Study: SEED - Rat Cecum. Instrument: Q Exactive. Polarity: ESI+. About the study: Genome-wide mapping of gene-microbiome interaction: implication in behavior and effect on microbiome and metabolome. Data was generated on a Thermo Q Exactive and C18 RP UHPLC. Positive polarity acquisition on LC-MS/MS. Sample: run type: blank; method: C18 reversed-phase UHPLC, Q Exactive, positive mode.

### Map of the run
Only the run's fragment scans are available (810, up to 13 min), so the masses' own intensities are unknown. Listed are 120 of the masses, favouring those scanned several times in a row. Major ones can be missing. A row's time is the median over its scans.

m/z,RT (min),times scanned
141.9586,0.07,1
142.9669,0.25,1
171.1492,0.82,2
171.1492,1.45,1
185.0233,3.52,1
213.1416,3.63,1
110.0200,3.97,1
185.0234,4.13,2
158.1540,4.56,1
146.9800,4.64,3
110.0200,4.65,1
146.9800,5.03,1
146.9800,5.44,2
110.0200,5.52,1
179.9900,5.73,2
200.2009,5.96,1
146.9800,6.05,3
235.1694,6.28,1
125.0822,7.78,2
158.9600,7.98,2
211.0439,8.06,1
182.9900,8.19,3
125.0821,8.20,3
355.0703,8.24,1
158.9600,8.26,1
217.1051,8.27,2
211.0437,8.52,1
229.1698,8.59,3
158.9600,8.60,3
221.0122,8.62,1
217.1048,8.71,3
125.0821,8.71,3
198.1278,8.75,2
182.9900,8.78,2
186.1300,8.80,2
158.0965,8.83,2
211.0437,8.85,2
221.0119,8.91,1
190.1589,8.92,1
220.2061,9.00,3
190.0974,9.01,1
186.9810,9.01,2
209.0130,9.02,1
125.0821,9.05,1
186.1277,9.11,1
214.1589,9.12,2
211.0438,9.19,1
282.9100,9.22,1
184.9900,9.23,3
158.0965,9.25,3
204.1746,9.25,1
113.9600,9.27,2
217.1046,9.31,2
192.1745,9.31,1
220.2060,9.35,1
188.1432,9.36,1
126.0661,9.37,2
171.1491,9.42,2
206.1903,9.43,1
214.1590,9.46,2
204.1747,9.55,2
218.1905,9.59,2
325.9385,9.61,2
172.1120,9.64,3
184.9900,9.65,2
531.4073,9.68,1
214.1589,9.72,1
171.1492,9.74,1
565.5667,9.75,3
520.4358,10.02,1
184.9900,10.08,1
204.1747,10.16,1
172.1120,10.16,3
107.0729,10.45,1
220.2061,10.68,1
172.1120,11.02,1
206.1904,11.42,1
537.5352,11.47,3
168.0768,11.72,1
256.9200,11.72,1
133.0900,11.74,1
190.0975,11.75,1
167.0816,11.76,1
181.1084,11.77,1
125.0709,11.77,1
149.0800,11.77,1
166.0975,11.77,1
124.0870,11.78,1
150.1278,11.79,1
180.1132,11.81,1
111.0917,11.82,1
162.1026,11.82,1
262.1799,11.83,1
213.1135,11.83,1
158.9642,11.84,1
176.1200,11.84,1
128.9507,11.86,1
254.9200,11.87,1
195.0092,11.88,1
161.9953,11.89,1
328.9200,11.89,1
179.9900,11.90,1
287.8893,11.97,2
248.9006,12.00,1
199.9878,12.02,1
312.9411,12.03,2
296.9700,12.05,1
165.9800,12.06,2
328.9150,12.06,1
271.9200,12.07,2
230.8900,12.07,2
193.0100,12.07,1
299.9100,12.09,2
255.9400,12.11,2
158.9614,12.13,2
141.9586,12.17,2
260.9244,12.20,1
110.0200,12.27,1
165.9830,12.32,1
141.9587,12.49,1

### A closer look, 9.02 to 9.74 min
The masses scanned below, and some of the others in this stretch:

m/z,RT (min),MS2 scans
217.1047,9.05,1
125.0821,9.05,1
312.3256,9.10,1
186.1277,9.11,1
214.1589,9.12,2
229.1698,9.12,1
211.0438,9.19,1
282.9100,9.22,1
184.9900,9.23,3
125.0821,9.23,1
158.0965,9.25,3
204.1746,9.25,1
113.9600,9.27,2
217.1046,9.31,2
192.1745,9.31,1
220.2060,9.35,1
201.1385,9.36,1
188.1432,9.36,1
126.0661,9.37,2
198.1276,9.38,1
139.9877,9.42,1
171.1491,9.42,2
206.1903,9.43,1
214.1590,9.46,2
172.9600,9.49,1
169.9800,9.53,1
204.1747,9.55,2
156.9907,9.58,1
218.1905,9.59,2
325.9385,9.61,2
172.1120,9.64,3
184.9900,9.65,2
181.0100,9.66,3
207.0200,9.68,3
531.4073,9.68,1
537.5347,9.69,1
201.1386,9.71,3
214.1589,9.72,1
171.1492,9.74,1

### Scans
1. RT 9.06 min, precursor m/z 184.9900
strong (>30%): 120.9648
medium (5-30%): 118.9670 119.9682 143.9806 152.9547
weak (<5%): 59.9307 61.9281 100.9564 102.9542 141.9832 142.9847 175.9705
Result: Likely inorganic or metal-containing ion.

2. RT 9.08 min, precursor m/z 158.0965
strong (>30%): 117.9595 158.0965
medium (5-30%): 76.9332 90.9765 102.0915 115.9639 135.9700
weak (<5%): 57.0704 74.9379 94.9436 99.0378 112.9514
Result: Likely inorganic or metal-containing ion.

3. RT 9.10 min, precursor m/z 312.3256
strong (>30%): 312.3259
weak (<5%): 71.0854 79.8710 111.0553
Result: Ion formula C20H42NO+; adduct and structure open.

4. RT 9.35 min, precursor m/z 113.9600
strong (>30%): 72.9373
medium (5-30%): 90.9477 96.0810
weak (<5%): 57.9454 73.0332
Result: Likely inorganic or metal-containing ion. A better scan would help confirm this.

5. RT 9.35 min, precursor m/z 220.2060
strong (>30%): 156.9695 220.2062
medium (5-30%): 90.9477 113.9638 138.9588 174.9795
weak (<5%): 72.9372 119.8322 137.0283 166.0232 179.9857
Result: Likely inorganic or metal-containing ion.

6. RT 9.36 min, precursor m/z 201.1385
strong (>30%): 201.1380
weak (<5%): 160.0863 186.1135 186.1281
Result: Ion formula probably C13H17N2+.

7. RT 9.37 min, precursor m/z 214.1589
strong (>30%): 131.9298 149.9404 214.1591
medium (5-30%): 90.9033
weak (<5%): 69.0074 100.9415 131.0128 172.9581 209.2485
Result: Likely inorganic or metal-containing ion.

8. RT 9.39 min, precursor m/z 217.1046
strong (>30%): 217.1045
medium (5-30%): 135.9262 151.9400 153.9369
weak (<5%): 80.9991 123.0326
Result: Likely inorganic or metal-containing ion. A better scan would help confirm this.

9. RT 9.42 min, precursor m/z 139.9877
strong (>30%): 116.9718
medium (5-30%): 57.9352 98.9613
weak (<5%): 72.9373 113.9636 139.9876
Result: Likely inorganic or metal-containing ion.

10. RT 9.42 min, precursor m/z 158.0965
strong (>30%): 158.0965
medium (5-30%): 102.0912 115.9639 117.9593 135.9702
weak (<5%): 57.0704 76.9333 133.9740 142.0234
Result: Likely inorganic or metal-containing ion. A better scan would help confirm this.

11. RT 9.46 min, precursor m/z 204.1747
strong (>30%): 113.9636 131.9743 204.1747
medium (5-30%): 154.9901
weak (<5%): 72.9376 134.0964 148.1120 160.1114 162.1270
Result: Ion formula probably C14H22N+. A better scan would help confirm this. Some main peaks are unassigned, so the spectrum may be mixed.

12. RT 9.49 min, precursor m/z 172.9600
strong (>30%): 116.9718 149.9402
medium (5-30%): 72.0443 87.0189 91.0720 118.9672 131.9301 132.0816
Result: Likely inorganic or metal-containing ion.

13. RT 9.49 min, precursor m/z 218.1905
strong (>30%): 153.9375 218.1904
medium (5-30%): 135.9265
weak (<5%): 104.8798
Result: Ion formula probably C15H24N+.

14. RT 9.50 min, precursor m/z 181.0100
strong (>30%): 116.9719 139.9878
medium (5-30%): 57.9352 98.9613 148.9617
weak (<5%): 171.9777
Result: Likely inorganic or metal-containing ion.

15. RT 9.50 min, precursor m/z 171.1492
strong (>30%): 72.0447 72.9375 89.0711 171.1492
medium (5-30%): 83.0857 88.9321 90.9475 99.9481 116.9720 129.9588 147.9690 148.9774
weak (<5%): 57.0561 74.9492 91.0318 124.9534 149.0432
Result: Likely formula C9H18N2O ([M+H]+, ion C9H19N2O+). A better scan would help confirm this.
Peaks:
72.0447: C3H6NO+ (loss of C6H13N)
83.0857: C6H11+ (loss of C3H8N2O)
89.0711: C3H9N2O+ (loss of C6H10)
171.1492: precursor
Ranked candidates for C9H18N2O [M+H]+:
3-Cyclohexyl-1,1-dimethylurea, CN(C)C(=O)NC1CCCCC1, p=21%
other, p=79%

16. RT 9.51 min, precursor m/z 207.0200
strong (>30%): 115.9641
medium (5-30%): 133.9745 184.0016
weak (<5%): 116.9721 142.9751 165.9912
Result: Likely inorganic or metal-containing ion. A better scan would help confirm this.

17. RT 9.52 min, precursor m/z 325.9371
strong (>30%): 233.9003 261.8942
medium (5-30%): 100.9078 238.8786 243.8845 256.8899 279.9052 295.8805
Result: Likely inorganic or metal-containing ion.

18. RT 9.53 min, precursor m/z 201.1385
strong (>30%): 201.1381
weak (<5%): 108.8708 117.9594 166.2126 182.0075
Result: Ion formula probably C13H17N2+. A better scan would help confirm this.

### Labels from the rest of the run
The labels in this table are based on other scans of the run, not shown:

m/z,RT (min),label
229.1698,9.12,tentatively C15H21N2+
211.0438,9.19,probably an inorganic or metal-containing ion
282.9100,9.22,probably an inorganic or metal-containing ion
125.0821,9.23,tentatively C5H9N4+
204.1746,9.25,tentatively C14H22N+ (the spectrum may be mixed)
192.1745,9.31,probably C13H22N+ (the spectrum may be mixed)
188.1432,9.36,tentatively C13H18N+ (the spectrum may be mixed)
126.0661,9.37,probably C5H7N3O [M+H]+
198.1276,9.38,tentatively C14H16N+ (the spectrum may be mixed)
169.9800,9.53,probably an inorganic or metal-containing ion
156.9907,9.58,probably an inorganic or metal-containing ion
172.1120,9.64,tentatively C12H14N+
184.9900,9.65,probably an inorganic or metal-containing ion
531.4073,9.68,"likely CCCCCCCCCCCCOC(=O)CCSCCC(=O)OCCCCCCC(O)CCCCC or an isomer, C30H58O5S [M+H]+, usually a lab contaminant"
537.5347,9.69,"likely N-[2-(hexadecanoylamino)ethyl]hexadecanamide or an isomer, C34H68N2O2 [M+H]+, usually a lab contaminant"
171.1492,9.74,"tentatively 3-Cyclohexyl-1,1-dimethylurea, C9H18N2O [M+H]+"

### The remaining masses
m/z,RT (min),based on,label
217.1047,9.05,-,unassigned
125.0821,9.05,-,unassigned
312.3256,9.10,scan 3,probably C20H42NO+
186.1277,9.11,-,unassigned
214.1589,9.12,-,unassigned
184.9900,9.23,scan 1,probably an inorganic or metal-containing ion
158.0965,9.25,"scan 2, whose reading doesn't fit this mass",unassigned
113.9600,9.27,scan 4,probably an inorganic or metal-containing ion
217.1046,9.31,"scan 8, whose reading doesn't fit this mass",unassigned
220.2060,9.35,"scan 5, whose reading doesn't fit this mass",unassigned
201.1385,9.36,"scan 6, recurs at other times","tentatively C13H17N2+ (perhaps background, or a peak's tail)"
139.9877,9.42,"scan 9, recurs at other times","probably an inorganic or metal-containing ion (perhaps background, or a peak's tail)"
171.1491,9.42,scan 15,probably C9H18N2O [M+H]+
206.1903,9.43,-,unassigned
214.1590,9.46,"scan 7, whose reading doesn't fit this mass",unassigned
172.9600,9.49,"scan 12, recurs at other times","probably an inorganic or metal-containing ion (perhaps background, or a peak's tail)"
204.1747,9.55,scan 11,tentatively C14H22N+ (the spectrum may be mixed)
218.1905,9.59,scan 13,tentatively C15H24N+
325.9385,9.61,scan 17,probably an inorganic or metal-containing ion
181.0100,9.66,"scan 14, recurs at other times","probably an inorganic or metal-containing ion (perhaps background, or a peak's tail)"
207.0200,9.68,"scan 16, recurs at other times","probably an inorganic or metal-containing ion (perhaps background, or a peak's tail)"
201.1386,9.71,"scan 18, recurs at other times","tentatively C13H17N2+ (perhaps background, or a peak's tail)"
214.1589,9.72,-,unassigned